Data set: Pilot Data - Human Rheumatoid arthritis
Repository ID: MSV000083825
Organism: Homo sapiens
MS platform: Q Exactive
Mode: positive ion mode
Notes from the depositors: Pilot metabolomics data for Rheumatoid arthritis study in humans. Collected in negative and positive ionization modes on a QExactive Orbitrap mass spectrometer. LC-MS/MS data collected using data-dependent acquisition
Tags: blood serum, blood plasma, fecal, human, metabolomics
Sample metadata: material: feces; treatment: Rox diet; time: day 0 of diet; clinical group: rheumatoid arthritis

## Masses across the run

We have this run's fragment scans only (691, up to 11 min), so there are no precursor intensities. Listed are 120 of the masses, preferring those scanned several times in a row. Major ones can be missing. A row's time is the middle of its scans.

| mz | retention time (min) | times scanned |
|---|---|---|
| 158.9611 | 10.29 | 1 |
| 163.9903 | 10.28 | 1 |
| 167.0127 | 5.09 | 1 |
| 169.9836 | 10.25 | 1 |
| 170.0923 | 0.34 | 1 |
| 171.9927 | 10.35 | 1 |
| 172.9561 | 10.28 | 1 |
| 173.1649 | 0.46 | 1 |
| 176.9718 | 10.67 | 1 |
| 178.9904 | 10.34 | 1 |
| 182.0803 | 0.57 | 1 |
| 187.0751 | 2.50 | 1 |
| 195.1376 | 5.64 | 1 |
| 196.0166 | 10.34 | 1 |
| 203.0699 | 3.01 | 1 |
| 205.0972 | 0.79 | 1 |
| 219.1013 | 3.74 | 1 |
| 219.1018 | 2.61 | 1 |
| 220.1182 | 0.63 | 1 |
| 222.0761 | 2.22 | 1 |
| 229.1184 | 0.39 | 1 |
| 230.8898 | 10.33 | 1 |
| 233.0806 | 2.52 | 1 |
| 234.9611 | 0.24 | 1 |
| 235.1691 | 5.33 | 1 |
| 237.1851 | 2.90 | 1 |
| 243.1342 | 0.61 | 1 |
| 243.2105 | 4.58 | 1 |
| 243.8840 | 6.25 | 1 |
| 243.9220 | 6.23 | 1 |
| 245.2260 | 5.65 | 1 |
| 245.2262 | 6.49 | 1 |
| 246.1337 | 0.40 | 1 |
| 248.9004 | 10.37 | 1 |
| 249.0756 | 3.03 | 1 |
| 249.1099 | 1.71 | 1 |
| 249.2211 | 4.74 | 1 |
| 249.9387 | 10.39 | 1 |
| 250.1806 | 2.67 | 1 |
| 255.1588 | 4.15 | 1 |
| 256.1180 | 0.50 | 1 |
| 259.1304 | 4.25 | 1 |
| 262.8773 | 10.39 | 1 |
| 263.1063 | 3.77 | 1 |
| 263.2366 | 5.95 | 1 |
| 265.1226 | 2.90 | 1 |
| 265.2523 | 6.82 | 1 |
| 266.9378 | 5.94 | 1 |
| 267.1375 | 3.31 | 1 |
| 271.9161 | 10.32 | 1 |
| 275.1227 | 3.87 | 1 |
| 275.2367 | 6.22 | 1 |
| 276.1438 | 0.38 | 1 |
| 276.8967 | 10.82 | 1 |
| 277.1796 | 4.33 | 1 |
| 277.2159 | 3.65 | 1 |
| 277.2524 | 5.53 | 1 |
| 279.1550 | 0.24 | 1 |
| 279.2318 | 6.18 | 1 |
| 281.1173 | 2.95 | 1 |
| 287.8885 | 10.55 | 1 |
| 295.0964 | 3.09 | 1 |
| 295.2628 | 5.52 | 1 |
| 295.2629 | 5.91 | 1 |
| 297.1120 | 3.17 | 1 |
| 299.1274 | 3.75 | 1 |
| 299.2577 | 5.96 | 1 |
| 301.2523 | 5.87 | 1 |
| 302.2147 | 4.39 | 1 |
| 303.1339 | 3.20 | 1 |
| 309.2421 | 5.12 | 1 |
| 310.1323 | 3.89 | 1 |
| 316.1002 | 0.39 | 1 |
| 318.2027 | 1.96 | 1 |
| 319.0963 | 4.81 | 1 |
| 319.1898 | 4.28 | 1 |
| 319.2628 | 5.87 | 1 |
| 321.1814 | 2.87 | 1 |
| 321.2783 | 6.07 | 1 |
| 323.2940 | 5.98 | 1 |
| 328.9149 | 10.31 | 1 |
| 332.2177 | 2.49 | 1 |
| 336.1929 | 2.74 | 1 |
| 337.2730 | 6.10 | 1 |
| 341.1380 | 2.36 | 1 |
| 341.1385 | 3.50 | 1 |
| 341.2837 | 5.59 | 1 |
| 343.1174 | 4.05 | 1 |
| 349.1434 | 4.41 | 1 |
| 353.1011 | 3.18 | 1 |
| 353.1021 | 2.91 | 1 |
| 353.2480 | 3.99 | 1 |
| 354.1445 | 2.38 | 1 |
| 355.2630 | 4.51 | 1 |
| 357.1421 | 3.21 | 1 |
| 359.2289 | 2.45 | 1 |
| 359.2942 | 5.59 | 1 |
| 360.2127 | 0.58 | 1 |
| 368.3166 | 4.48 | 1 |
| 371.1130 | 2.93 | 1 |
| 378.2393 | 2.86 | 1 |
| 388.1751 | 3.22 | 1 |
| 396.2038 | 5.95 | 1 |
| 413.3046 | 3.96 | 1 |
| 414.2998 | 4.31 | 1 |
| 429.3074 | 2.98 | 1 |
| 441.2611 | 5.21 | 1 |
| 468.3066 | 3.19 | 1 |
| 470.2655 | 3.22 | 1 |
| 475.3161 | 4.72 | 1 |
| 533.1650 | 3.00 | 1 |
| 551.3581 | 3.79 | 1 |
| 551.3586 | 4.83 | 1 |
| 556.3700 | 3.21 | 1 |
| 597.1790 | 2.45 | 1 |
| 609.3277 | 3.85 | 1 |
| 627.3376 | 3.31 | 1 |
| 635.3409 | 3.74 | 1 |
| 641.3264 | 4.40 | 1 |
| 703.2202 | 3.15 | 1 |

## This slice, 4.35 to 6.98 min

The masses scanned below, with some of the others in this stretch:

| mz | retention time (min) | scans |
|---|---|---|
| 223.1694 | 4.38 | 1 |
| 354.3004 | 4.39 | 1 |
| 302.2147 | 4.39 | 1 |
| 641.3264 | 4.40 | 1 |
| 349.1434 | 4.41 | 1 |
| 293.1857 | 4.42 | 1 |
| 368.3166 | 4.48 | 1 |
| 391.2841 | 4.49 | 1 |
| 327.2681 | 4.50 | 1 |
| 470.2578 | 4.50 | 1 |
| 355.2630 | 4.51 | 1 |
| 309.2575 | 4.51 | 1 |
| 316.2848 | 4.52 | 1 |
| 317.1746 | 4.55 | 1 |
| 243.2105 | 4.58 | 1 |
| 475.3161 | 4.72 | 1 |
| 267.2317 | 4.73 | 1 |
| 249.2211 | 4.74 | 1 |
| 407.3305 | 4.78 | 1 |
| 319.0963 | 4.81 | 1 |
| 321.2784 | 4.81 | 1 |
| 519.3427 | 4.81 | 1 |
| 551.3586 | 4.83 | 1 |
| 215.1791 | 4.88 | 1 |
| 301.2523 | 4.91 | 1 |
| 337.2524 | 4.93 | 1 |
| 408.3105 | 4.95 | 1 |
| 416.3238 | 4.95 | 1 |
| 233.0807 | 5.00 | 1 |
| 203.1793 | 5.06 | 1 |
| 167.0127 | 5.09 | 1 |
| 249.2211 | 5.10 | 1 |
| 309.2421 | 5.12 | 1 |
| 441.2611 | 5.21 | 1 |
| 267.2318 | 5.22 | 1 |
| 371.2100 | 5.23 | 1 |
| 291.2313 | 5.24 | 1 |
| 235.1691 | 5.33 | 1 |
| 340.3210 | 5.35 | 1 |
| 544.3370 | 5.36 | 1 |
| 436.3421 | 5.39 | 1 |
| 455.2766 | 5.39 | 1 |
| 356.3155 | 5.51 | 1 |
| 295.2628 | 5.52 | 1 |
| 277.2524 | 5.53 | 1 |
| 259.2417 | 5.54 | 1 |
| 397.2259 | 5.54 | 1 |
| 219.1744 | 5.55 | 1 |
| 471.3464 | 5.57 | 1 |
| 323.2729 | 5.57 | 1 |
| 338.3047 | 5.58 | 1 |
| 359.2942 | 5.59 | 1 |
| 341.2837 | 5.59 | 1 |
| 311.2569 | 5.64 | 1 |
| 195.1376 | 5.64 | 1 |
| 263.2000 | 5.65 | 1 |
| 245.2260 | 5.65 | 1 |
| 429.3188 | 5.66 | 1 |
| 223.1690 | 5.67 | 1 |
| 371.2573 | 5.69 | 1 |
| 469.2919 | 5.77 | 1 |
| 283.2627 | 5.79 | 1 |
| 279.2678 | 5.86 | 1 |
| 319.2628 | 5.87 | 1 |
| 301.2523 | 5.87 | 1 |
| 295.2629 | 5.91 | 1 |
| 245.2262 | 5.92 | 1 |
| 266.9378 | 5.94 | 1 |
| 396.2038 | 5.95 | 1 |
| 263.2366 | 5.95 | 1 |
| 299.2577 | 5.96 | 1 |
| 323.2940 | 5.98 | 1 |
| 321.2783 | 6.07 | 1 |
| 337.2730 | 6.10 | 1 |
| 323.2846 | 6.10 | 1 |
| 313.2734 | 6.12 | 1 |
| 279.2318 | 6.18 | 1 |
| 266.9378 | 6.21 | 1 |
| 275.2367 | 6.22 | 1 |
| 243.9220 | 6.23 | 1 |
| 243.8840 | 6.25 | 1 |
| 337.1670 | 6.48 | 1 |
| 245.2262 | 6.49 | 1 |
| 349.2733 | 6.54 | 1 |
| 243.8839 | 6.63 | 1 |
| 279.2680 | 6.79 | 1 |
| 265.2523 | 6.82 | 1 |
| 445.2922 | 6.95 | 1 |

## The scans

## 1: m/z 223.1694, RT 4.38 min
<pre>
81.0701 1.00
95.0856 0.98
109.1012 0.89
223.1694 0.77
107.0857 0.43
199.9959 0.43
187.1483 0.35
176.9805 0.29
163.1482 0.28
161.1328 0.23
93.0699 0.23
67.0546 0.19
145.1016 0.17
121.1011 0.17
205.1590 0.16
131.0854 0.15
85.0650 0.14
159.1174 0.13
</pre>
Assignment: Ion formula C14H23O2+; adduct and structure open. (p = 1.00).
Annotated peaks: 223.1694 C14H23O2+ precursor | 205.1590 C14H21O+ | 187.1483 C14H19+ | 163.1482 C12H19+ | 161.1328 C12H17+ | 159.1174 C12H15+ | 145.1016 C11H13+ | 121.1011 C9H13+ | 109.1012 C8H13+ | 107.0857 C8H11+ | 95.0856 C7H11+ | 93.0699 C7H9+ | 85.0650 C5H9O+ | 81.0701 C6H9+ | 67.0546 C5H7+

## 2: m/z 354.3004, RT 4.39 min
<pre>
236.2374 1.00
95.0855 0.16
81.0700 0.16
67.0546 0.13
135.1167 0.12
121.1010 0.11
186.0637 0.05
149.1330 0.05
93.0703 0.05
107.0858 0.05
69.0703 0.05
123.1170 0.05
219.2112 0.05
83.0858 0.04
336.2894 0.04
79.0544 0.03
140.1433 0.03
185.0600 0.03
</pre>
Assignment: Likely formula C21H39NO3 ([M+H]+, ion C21H40NO3+). (p = 0.89).
Annotated peaks: 236.2374 C16H30N+ | 219.2112 C16H27+ | 149.1330 C11H17+ | 135.1167 C10H15+ | 123.1170 C9H15+ | 121.1010 C9H13+ | 107.0858 C8H11+ | 95.0855 C7H11+ | 93.0703 C7H9+ | 81.0700 C6H9+ | 69.0703 C5H9+ | 67.0546 C5H7+

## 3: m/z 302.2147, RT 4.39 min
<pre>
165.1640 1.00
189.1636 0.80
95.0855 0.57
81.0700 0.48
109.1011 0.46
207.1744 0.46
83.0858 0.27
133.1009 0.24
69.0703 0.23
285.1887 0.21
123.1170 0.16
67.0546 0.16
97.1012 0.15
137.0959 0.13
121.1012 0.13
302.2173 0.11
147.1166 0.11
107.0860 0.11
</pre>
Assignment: Ion formula probably C16H32NO2S+. (p = 0.81).
Annotated peaks: 302.2173 C16H32NO2S+ precursor | 285.1887 C16H29O2S+ | 207.1744 C14H23O+ | 189.1636 C14H21+ | 165.1640 C12H21+ | 147.1166 C11H15+ | 137.0959 C9H13O+ | 133.1009 C10H13+ | 123.1170 C9H15+ | 121.1012 C9H13+ | 109.1011 C8H13+ | 107.0860 C8H11+ | 97.1012 C7H13+ | 95.0855 C7H11+ | 83.0858 C6H11+ | 81.0700 C6H9+ | 69.0703 C5H9+ | 67.0546 C5H7+

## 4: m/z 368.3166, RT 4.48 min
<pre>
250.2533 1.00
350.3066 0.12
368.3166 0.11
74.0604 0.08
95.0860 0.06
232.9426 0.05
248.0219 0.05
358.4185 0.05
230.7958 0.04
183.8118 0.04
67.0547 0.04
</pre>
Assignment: Ion formula C22H42NO3+; adduct and structure open. (p = 0.98).
Annotated peaks: 368.3166 C22H42NO3+ precursor | 350.3066 C22H40NO2+ | 250.2533 C17H32N+ | 95.0860 C7H11+ | 74.0604 C3H8NO+ | 67.0547 C5H7+

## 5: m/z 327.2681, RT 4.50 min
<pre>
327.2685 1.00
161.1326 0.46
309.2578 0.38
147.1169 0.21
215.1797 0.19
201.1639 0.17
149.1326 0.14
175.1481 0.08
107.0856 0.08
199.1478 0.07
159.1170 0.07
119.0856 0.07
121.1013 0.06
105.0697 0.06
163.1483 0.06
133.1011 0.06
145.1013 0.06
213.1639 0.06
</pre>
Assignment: Ion formula C23H35O+; adduct and structure open. (p = 1.00). Class: Steroids and steroid derivatives.
Annotated peaks: 327.2685 C23H35O+ precursor | 309.2578 C23H33+ | 215.1797 C16H23+ | 213.1639 C16H21+ | 201.1639 C15H21+ | 199.1478 C15H19+ | 175.1481 C13H19+ | 163.1483 C12H19+ | 161.1326 C12H17+ | 159.1170 C12H15+ | 149.1326 C11H17+ | 147.1169 C11H15+ | 145.1013 C11H13+ | 133.1011 C10H13+ | 121.1013 C9H13+ | 119.0856 C9H11+ | 107.0856 C8H11+ | 105.0697 C8H9+

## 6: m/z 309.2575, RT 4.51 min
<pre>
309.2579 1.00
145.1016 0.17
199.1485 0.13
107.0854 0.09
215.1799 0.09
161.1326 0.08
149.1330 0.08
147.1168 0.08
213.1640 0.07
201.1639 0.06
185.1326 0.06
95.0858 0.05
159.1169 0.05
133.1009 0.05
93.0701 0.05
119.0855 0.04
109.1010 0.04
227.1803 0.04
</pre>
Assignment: Ion formula C23H33+; adduct and structure open. Another ion of the same compound would help confirm this. (p = 0.98).
Annotated peaks: 309.2579 C23H33+ precursor | 227.1803 C17H23+ | 215.1799 C16H23+ | 213.1640 C16H21+ | 201.1639 C15H21+ | 199.1485 C15H19+ | 185.1326 C14H17+ | 161.1326 C12H17+ | 159.1169 C12H15+ | 149.1330 C11H17+ | 147.1168 C11H15+ | 145.1016 C11H13+ | 133.1009 C10H13+ | 119.0855 C9H11+ | 109.1010 C8H13+ | 107.0854 C8H11+ | 95.0858 C7H11+ | 93.0701 C7H9+

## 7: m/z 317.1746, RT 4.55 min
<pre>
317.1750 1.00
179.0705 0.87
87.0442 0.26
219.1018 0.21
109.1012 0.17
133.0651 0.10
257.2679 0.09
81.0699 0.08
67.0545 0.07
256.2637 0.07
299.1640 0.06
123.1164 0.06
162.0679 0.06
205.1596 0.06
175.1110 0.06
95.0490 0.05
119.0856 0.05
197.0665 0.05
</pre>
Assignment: Likely formula C19H24O4 ([M+H]+, ion C19H25O4+). (p = 0.80).
Annotated peaks: 317.1750 C19H25O4+ precursor | 299.1640 C19H23O3+ | 219.1018 C13H15O3+ | 205.1596 C14H21O+ | 179.0705 C10H11O3+ | 175.1110 C12H15O+ | 133.0651 C9H9O+ | 123.1164 C9H15+ | 119.0856 C9H11+ | 109.1012 C8H13+ | 95.0490 C6H7O+ | 87.0442 C4H7O2+ | 81.0699 C6H9+ | 67.0545 C5H7+

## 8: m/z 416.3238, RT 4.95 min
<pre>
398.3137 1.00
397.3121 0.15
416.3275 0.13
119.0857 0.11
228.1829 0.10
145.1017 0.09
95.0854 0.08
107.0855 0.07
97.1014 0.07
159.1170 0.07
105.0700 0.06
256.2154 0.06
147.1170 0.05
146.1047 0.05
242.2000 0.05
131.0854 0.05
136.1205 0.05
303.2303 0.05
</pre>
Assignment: Ion formula C27H43O3+; adduct and structure open. The selected precursor is its M+1 isotope peak.

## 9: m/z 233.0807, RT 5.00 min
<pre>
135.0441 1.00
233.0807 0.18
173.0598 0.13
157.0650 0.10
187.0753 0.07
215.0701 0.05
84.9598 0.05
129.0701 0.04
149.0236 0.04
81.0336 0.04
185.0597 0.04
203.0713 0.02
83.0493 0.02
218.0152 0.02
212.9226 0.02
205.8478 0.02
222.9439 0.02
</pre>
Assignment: Ion formula probably C13H13O4+. This spectrum alone may not be enough to confirm it. (p = 0.84).
Annotated peaks: 233.0807 C13H13O4+ precursor | 215.0701 C13H11O3+ | 187.0753 C12H11O2+ | 173.0598 C11H9O2+ | 157.0650 C11H9O+ | 135.0441 C8H7O2+ | 129.0701 C10H9+
Ranked candidates for C13H12O4 [M+H]+: 5-(1,3-benzodioxol-5-yl)-3-methylpenta-2,4-dienoic acid, CC(C=Cc1ccc2c(c1)OCO2)=CC(=O)O: 0.10 | O=C1CCC(C=Cc2ccc3c(c2)OCO3)O1 (in silico): 0.05 | O=C1CC2Cc3cc4c(cc3CC2O1)OCO4: 0.03 | not listed: 0.82

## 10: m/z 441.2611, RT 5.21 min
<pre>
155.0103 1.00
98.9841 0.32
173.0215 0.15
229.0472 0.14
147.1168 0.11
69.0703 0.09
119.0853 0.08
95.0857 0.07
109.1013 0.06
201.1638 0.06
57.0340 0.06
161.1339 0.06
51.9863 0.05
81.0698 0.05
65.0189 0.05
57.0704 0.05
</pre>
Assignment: Tentatively the lipid LPG O-14:1 (C20H41O8P, [M+H]+). (p = 0.62).
Annotated peaks: 229.0472 C6H14O7P+ | 201.1638 C15H21+ | 173.0215 C3H10O6P+ | 155.0103 C3H8O5P+ | 147.1168 C11H15+ | 119.0853 C9H11+ | 109.1013 C8H13+ | 98.9841 H4O4P+ | 95.0857 C7H11+ | 81.0698 C6H9+ | 69.0703 C5H9+ | 57.0704 C4H9+ | 57.0340 C3H5O+

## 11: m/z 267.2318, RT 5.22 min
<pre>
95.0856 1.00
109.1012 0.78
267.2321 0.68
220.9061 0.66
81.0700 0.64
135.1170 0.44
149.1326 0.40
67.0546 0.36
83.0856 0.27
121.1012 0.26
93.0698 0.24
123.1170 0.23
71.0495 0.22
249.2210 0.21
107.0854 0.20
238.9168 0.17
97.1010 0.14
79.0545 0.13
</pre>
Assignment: Ion formula C17H31O2+; adduct and structure open. (p = 0.99).
Annotated peaks: 267.2321 C17H31O2+ precursor | 249.2210 C17H29O+ | 149.1326 C11H17+ | 135.1170 C10H15+ | 123.1170 C9H15+ | 121.1012 C9H13+ | 109.1012 C8H13+ | 107.0854 C8H11+ | 97.1010 C7H13+ | 95.0856 C7H11+ | 93.0698 C7H9+ | 83.0856 C6H11+ | 81.0700 C6H9+ | 79.0545 C6H7+ | 71.0495 C4H7O+ | 67.0546 C5H7+

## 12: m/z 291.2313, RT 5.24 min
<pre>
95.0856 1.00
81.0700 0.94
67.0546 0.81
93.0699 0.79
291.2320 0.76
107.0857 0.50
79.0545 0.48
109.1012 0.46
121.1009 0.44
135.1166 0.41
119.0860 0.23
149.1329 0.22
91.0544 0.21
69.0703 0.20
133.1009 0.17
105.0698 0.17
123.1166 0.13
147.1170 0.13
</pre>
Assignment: Ion formula C19H31O2+; adduct and structure open. (p = 1.00).
Annotated peaks: 291.2320 C19H31O2+ precursor | 149.1329 C11H17+ | 147.1170 C11H15+ | 135.1166 C10H15+ | 133.1009 C10H13+ | 123.1166 C9H15+ | 121.1009 C9H13+ | 119.0860 C9H11+ | 109.1012 C8H13+ | 107.0857 C8H11+ | 105.0698 C8H9+ | 95.0856 C7H11+ | 93.0699 C7H9+ | 91.0544 C7H7+ | 81.0700 C6H9+ | 79.0545 C6H7+ | 69.0703 C5H9+ | 67.0546 C5H7+

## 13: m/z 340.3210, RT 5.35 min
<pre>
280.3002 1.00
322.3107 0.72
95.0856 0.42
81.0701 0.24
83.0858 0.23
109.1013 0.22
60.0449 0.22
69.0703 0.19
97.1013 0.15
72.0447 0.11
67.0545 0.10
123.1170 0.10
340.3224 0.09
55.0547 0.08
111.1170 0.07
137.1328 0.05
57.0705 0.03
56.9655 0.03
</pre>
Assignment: Likely formula C21H41NO2 ([M+H]+, ion C21H42NO2+). (p = 0.90).
Annotated peaks: 340.3224 C21H42NO2+ precursor | 322.3107 C21H40NO+ | 280.3002 C19H38N+ | 137.1328 C10H17+ | 123.1170 C9H15+ | 111.1170 C8H15+ | 109.1013 C8H13+ | 97.1013 C7H13+ | 95.0856 C7H11+ | 83.0858 C6H11+ | 81.0701 C6H9+ | 72.0447 C3H6NO+ | 69.0703 C5H9+ | 67.0545 C5H7+ | 60.0449 C2H6NO+ | 55.0547 C4H7+
Ranked candidates for C21H41NO2 [M+H]+: N-[(E,2S,3R)-3-hydroxynonadec-5-en-2-yl]acetamide, CCCCCCCCCCCCCC=CCC(O)C(C)NC(C)=O: 0.18 | not listed: 0.82

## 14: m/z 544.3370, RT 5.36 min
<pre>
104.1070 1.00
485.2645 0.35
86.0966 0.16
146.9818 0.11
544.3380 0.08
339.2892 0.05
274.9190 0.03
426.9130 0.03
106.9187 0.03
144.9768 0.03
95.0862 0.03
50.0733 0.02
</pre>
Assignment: Lipid LPC 18:1 (C26H52NO7P, [M+Na]+), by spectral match. (lysophosphatidylcholine).
Annotated peaks: 544.3380 C26H52NNaO7P+ precursor | 485.2645 C23H43NaO7P+ | 339.2892 C21H39O3+ | 146.9818 C2H5NaO4P+ | 104.1070 C5H14NO+ | 95.0862 C7H11+ | 86.0966 C5H12N+

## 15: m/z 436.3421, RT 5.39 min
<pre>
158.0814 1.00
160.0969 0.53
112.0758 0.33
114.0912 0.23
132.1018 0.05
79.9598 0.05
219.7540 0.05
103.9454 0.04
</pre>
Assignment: Ion formula probably C26H46NO4+. (p = 0.81).
Annotated peaks: 160.0969 C7H14NO3+ | 158.0814 C7H12NO3+ | 132.1018 C6H14NO2+ | 114.0912 C6H12NO+ | 112.0758 C6H10NO+

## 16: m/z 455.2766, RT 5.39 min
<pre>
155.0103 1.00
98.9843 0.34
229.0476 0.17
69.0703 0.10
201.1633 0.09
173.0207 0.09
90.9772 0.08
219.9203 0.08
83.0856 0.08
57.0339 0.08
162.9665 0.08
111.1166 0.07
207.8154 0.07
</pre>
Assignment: Ion formula C21H44O8P+; adduct and structure open. (p = 0.98). Class: Glycerophospholipids.
Annotated peaks: 229.0476 C6H14O7P+ | 201.1633 C15H21+ | 173.0207 C3H10O6P+ | 155.0103 C3H8O5P+ | 111.1166 C8H15+ | 98.9843 H4O4P+ | 83.0856 C6H11+ | 69.0703 C5H9+ | 57.0339 C3H5O+

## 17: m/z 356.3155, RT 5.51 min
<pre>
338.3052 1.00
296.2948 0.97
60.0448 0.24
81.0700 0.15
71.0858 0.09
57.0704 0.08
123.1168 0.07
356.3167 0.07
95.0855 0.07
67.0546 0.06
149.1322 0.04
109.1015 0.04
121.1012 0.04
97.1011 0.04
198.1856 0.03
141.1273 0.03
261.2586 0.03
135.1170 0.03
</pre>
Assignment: Likely formula C21H41NO3 ([M+H]+, ion C21H42NO3+). (p = 0.95).
Annotated peaks: 356.3167 C21H42NO3+ precursor | 338.3052 C21H40NO2+ | 296.2948 C19H38NO+ | 149.1322 C11H17+ | 123.1168 C9H15+ | 95.0855 C7H11+ | 81.0700 C6H9+ | 71.0858 C5H11+ | 67.0546 C5H7+ | 60.0448 C2H6NO+ | 57.0704 C4H9+

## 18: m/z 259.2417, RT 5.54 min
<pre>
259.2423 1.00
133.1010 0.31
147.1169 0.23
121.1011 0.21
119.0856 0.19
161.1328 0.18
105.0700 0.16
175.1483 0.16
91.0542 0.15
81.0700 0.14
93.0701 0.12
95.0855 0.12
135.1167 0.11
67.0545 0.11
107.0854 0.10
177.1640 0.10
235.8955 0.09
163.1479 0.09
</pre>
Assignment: Ion formula C19H31+; adduct and structure open. (p = 1.00).
Annotated peaks: 259.2423 C19H31+ precursor | 177.1640 C13H21+ | 175.1483 C13H19+ | 163.1479 C12H19+ | 161.1328 C12H17+ | 147.1169 C11H15+ | 135.1167 C10H15+ | 133.1010 C10H13+ | 121.1011 C9H13+ | 119.0856 C9H11+ | 107.0854 C8H11+ | 105.0700 C8H9+ | 95.0855 C7H11+ | 93.0701 C7H9+ | 91.0542 C7H7+ | 81.0700 C6H9+ | 67.0545 C5H7+

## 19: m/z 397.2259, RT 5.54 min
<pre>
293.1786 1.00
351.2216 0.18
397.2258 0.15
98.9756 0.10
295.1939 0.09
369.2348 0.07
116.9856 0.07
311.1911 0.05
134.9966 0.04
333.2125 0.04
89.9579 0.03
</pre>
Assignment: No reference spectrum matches. Tentative formulas, best first: C18H39O5P2+ 0.11. Losses from the precursor: CH2O2 to 351.2216.

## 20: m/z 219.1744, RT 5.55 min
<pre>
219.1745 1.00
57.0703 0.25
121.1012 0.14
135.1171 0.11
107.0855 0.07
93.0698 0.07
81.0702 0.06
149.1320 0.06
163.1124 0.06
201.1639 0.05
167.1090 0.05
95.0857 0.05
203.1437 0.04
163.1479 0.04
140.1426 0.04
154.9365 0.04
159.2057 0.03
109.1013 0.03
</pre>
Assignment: Likely formula C15H22O ([M+H]+, ion C15H23O+). (p = 0.83).
Annotated peaks: 219.1745 C15H23O+ precursor | 203.1437 C14H19O+ | 201.1639 C15H21+ | 163.1479 C12H19+ | 163.1124 C11H15O+ | 149.1320 C11H17+ | 135.1171 C10H15+ | 121.1012 C9H13+ | 109.1013 C8H13+ | 107.0855 C8H11+ | 95.0857 C7H11+ | 93.0698 C7H9+ | 81.0702 C6H9+ | 57.0703 C4H9+
Ranked candidates for C15H22O [M+H]+: 3,5-Di-tert-butylbenzaldehyde, CC(C)(C)c1cc(C=O)cc(C(C)(C)C)c1: 0.16 | not listed: 0.84

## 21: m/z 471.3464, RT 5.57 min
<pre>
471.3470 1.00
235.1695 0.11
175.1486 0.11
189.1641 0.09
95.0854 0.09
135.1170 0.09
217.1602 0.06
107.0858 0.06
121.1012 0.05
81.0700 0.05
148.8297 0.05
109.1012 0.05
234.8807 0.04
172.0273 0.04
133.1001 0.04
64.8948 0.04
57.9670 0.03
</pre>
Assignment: [M+H]+ of C30H46O4; a weak lead is enoxolone, CC1(C(=O)O)CCC2(C)CCC3(C)C(=CC(=O)C4C5(C)CCC(O)C(C)(C)C5CCC43C)C2C1 or something close to it. (p = 0.56). Class: Prenol lipids.
Annotated peaks: 471.3470 C30H47O4+ precursor | 235.1695 C15H23O2+ | 189.1641 C14H21+ | 175.1486 C13H19+ | 135.1170 C10H15+ | 121.1012 C9H13+ | 109.1012 C8H13+ | 107.0858 C8H11+ | 95.0854 C7H11+ | 81.0700 C6H9+
Ranked candidates for C30H46O4 [M+H]+: enoxolone, CC1(C(=O)O)CCC2(C)CCC3(C)C(=CC(=O)C4C5(C)CCC(O)C(C)(C)C5CCC43C)C2C1: 0.34 | Obtusilin, CC1CCC2(C(=O)O)CCC3(C)C(=CC(=O)C4C5(C)CCC(O)C(C)(C)C5CCC43C)C2C1C: 0.05 | CC1(C)CCC2(C(=O)O)CCC3(C)C(=CC(=O)C4C5(C)CCC(O)C(C)(C)C5CCC43C)C2C1: 0.04 | CC1(OC=O)CCC2(C)CCC3(C)C(=CC(=O)C4C5(C)CCC(O)C(C)(C)C5CCC43C)C2C1: 0.03 | not listed: 0.54

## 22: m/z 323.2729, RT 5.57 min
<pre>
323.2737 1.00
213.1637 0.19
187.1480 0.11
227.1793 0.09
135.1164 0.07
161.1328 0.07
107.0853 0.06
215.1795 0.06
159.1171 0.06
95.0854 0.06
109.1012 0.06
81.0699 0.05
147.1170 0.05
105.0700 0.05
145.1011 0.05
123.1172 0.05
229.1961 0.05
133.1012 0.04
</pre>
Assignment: Ion formula C24H35+; adduct and structure open. (p = 0.94).
Annotated peaks: 323.2737 C24H35+ precursor | 229.1961 C17H25+ | 227.1793 C17H23+ | 215.1795 C16H23+ | 213.1637 C16H21+ | 187.1480 C14H19+ | 161.1328 C12H17+ | 159.1171 C12H15+ | 147.1170 C11H15+ | 145.1011 C11H13+ | 135.1164 C10H15+ | 133.1012 C10H13+ | 123.1172 C9H15+ | 109.1012 C8H13+ | 107.0853 C8H11+ | 105.0700 C8H9+ | 95.0854 C7H11+ | 81.0699 C6H9+

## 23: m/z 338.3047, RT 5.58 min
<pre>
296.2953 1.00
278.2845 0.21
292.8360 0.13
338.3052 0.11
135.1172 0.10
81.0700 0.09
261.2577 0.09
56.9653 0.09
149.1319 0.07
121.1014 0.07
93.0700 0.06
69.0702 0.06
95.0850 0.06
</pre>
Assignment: Elutes with scan 17, and together they fit one molecule, C21H41NO3, as [M+H]+ there and [M+H-H2O]+ here. So this ion is probably C21H40NO2+.
Annotated peaks: 338.3052 C21H40NO2+ precursor | 296.2953 C19H38NO+ | 278.2845 C19H36N+ | 261.2577 C19H33+ | 149.1319 C11H17+ | 135.1172 C10H15+ | 121.1014 C9H13+ | 95.0850 C7H11+ | 93.0700 C7H9+ | 81.0700 C6H9+ | 69.0702 C5H9+

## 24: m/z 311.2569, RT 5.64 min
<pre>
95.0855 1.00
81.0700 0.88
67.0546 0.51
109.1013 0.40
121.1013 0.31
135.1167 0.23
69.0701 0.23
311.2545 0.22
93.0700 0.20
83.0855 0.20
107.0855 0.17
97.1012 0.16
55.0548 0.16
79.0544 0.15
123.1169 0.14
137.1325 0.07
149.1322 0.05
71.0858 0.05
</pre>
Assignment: Ion formula C19H35O3+; adduct and structure open. (p = 1.00). Class: Fatty Acyls.
Annotated peaks: 149.1322 C11H17+ | 137.1325 C10H17+ | 135.1167 C10H15+ | 123.1169 C9H15+ | 121.1013 C9H13+ | 109.1013 C8H13+ | 107.0855 C8H11+ | 97.1012 C7H13+ | 95.0855 C7H11+ | 93.0700 C7H9+ | 83.0855 C6H11+ | 81.0700 C6H9+ | 79.0544 C6H7+ | 71.0858 C5H11+ | 69.0701 C5H9+ | 67.0546 C5H7+ | 55.0548 C4H7+

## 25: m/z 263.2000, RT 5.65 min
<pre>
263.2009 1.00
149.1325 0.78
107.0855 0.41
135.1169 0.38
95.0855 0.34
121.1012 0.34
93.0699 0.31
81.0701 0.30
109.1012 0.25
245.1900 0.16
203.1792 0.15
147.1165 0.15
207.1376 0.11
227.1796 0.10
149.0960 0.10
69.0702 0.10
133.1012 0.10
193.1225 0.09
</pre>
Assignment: Ion formula C17H27O2+; adduct and structure open. (p = 1.00).
Annotated peaks: 263.2009 C17H27O2+ precursor | 245.1900 C17H25O+ | 227.1796 C17H23+ | 207.1376 C13H19O2+ | 203.1792 C15H23+ | 193.1225 C12H17O2+ | 149.1325 C11H17+ | 149.0960 C10H13O+ | 147.1165 C11H15+ | 135.1169 C10H15+ | 133.1012 C10H13+ | 121.1012 C9H13+ | 109.1012 C8H13+ | 107.0855 C8H11+ | 95.0855 C7H11+ | 93.0699 C7H9+ | 81.0701 C6H9+ | 69.0702 C5H9+

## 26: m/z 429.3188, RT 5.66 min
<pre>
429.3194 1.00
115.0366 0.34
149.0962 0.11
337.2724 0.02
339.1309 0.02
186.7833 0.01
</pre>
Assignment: Likely formula C22H46O6 ([M+Na]+, ion C22H46NaO6+). (p = 0.96).
Annotated peaks: 429.3194 C22H46NaO6+ precursor | 337.2724 C19H38NaO3+ | 149.0962 C10H13O+ | 115.0366 C3H8NaO3+

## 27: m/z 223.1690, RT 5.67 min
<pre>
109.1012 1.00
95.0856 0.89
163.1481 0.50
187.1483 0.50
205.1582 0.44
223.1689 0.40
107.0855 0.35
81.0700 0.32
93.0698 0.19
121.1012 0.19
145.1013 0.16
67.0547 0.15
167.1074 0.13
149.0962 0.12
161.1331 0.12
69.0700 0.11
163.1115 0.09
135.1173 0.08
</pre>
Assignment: Ion formula C14H23O2+; adduct and structure open. (p = 1.00).
Annotated peaks: 223.1689 C14H23O2+ precursor | 205.1582 C14H21O+ | 187.1483 C14H19+ | 167.1074 C10H15O2+ | 163.1481 C12H19+ | 163.1115 C11H15O+ | 161.1331 C12H17+ | 149.0962 C10H13O+ | 145.1013 C11H13+ | 135.1173 C10H15+ | 121.1012 C9H13+ | 109.1012 C8H13+ | 107.0855 C8H11+ | 95.0856 C7H11+ | 93.0698 C7H9+ | 81.0700 C6H9+ | 69.0700 C5H9+ | 67.0547 C5H7+

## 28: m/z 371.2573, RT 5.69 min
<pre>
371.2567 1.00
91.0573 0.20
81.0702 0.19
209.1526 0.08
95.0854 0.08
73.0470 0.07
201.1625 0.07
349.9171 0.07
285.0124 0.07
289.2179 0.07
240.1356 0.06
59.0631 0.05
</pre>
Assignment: Ion formula C24H35O3+; adduct and structure open. A better scan would help confirm this.

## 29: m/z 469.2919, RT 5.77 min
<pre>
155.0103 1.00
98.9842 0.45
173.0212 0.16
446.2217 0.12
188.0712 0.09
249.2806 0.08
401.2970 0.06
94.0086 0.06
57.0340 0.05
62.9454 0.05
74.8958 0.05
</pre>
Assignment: Tentatively the lipid LPG O-16:1 (C22H45O8P, [M+H]+). (p = 0.67).
Annotated peaks: 173.0212 C3H10O6P+ | 155.0103 C3H8O5P+ | 98.9842 H4O4P+ | 57.0340 C3H5O+

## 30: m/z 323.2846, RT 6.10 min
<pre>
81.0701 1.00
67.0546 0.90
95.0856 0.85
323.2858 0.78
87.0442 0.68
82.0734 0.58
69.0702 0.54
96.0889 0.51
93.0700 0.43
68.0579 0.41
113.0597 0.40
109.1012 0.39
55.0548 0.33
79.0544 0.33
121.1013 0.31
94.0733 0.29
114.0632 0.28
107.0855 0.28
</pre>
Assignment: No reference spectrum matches. No confident formula. Small ions: 121.1013 C9H13+, 113.0597 C6H9O2+, 109.1012 C8H13+, 107.0855 C8H11+, 95.0856 C7H11+, 93.0700 C7H9+, 87.0442 C4H7O2+, 81.0701 C6H9+, 79.0544 C6H7+, 69.0702 C5H9+, 67.0546 C5H7+, 55.0548 C4H7+.

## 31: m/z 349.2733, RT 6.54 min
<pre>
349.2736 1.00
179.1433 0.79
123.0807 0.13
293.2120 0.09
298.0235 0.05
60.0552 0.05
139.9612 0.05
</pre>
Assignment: [M+H]+ of C22H36O3; a weak lead is 12,15-Epoxy-13,14-dimethyleicosa-10,12,14-trienoic acid, CCCCCc1oc(C=CCCCCCCCCC(=O)O)c(C)c1C or something close to it. (p = 0.50).
Annotated peaks: 349.2736 C22H37O3+ precursor | 293.2120 C18H29O3+ | 179.1433 C12H19O+ | 123.0807 C8H11O+
Ranked candidates for C22H36O3 [M+H]+: 12,15-Epoxy-13,14-dimethyleicosa-10,12,14-trienoic acid, CCCCCc1oc(C=CCCCCCCCCC(=O)O)c(C)c1C: 0.21 | not listed: 0.79

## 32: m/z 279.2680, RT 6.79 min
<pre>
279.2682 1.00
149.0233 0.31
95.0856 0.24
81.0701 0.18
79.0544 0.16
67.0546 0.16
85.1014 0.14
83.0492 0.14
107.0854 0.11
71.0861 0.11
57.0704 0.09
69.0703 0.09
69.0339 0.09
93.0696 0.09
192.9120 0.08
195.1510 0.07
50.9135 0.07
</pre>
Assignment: Ion formula C19H35O+; adduct and structure open. (p = 0.99).
Annotated peaks: 279.2682 C19H35O+ precursor | 107.0854 C8H11+ | 95.0856 C7H11+ | 93.0696 C7H9+ | 85.1014 C6H13+ | 83.0492 C5H7O+ | 81.0701 C6H9+ | 79.0544 C6H7+ | 71.0861 C5H11+ | 69.0703 C5H9+ | 69.0339 C4H5O+ | 67.0546 C5H7+ | 57.0704 C4H9+
Ranked candidates for C19H34O [M+H]+: nonadec-1-yn-4-one, C#CCC(=O)CCCCCCCCCCCCCCC: 0.07 | C#CC(O)C=CCCCCCCCCCCCCCC (in silico): 0.05 | not listed: 0.88

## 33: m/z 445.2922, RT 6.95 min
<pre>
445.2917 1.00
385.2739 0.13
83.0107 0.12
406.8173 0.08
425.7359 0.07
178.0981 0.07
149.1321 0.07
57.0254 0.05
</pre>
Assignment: Likely formula C25H42O5 ([M+Na]+, ion C25H42NaO5+). Another ion of the same compound would help confirm this. (p = 0.88).
Annotated peaks: 445.2917 C25H42NaO5+ precursor | 385.2739 C25H37O3+ | 178.0981 C11H14O2+• | 149.1321 C11H17+ | 83.0107 C2H4NaO2+

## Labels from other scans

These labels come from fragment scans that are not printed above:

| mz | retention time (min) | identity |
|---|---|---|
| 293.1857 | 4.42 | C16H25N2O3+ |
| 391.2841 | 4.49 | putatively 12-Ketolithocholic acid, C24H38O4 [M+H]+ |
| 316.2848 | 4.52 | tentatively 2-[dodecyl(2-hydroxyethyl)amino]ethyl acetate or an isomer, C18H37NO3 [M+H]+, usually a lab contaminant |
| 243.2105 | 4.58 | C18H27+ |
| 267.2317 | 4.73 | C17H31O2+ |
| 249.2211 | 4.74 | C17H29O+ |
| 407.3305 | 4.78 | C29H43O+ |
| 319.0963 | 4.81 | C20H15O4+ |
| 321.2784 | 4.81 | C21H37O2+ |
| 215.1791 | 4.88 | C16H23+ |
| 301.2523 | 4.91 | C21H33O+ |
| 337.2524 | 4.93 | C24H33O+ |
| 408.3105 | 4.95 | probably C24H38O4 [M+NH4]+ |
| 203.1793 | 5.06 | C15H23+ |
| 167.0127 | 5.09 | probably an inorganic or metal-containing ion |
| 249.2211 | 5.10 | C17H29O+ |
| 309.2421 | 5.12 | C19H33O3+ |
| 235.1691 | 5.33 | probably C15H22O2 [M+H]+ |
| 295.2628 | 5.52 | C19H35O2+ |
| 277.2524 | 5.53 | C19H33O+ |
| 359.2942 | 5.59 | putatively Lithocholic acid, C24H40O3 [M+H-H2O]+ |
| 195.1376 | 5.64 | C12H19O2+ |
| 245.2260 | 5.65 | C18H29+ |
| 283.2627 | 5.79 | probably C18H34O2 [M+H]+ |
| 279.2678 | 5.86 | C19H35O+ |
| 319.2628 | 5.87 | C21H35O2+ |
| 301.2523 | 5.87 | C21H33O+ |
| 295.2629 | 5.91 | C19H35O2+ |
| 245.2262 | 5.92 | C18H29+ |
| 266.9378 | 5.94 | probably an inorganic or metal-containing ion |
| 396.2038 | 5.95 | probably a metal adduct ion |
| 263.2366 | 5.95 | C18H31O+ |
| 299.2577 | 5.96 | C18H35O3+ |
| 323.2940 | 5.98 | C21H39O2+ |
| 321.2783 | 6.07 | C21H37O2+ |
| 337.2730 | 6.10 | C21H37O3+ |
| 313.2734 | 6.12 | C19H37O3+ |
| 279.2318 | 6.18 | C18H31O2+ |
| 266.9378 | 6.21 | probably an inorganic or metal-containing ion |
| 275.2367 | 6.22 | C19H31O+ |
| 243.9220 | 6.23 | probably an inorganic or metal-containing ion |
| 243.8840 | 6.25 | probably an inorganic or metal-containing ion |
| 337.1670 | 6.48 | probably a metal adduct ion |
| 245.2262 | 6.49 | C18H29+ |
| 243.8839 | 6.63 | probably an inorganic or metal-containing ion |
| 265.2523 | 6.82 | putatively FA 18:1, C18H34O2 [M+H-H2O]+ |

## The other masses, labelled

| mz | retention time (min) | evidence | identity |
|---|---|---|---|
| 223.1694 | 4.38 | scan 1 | C14H23O2+ |
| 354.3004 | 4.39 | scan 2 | probably C21H39NO3 [M+H]+ |
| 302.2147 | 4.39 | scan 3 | tentatively C16H32NO2S+ |
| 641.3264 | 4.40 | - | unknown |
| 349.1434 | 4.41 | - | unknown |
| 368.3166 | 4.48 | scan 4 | C22H42NO3+ |
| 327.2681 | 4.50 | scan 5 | C23H35O+ |
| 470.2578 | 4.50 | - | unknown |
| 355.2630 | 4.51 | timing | probably [M+H-2H2O]+ of the molecule that gives 391.2841 (putatively 12-Ketolithocholic acid) |
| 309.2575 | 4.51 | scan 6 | probably C23H33+ |
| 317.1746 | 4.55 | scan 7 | probably C19H24O4 [M+H]+ |
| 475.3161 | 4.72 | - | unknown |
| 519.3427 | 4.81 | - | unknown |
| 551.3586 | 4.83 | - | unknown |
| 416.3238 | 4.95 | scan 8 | perhaps an isotope peak of C27H43O3+ |
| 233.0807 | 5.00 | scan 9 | tentatively C13H13O4+ |
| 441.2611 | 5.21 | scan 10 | tentatively LPG O-14:1, C20H41O8P [M+H]+ |
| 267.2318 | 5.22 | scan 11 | C17H31O2+ |
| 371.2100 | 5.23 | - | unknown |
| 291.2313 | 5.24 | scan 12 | C19H31O2+ |
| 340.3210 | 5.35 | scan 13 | probably C21H41NO2 [M+H]+ |
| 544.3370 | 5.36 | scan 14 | putatively LPC 18:1, C26H52NO7P [M+Na]+ |
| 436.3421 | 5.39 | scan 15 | tentatively C26H46NO4+ |
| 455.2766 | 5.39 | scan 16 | C21H44O8P+ |
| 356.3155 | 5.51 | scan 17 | probably C21H41NO3 [M+H]+ |
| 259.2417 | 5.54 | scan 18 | C19H31+ |
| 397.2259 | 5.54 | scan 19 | unknown |
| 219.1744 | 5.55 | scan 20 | probably C15H22O [M+H]+ |
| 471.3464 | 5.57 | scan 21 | tentatively enoxolone or an isomer, C30H46O4 [M+H]+ |
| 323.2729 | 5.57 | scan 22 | C24H35+ |
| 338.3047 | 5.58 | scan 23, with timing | probably [M+H-H2O]+ of the molecule that gives 356.3155 (C21H41NO3) |
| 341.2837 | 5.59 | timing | probably [M+H-2H2O]+ of the molecule that gives 359.2942 (putatively Lithocholic acid) |
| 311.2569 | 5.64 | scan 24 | C19H35O3+ |
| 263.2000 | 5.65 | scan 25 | C17H27O2+ |
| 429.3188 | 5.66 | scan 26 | probably C22H46O6 [M+Na]+ |
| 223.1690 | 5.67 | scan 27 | C14H23O2+ |
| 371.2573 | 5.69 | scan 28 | probably C24H35O3+ |
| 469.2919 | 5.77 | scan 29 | tentatively LPG O-16:1, C22H45O8P [M+H]+ |
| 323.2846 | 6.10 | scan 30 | unknown |
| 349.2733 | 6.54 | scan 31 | tentatively 12,15-Epoxy-13,14-dimethyleicosa-10,12,14-trienoic acid or an isomer, C22H36O3 [M+H]+ |
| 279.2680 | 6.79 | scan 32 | C19H35O+ |
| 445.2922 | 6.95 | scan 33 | probably C25H42O5 [M+Na]+ |

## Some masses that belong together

- At 4.49 min, 2 masses probably come from one molecule, putatively 12-Ketolithocholic acid (C24H38O4): 391.2841 [M+H]+ and 355.2630 [M+H-2H2O]+.
- At 5.51 min, 2 masses probably come from one molecule, C21H41NO3: 356.3155 [M+H]+ and 338.3047 [M+H-H2O]+.
- At 5.59 min, 2 masses probably come from one molecule, putatively Lithocholic acid (C24H40O3): 359.2942 [M+H-H2O]+ and 341.2837 [M+H-2H2O]+.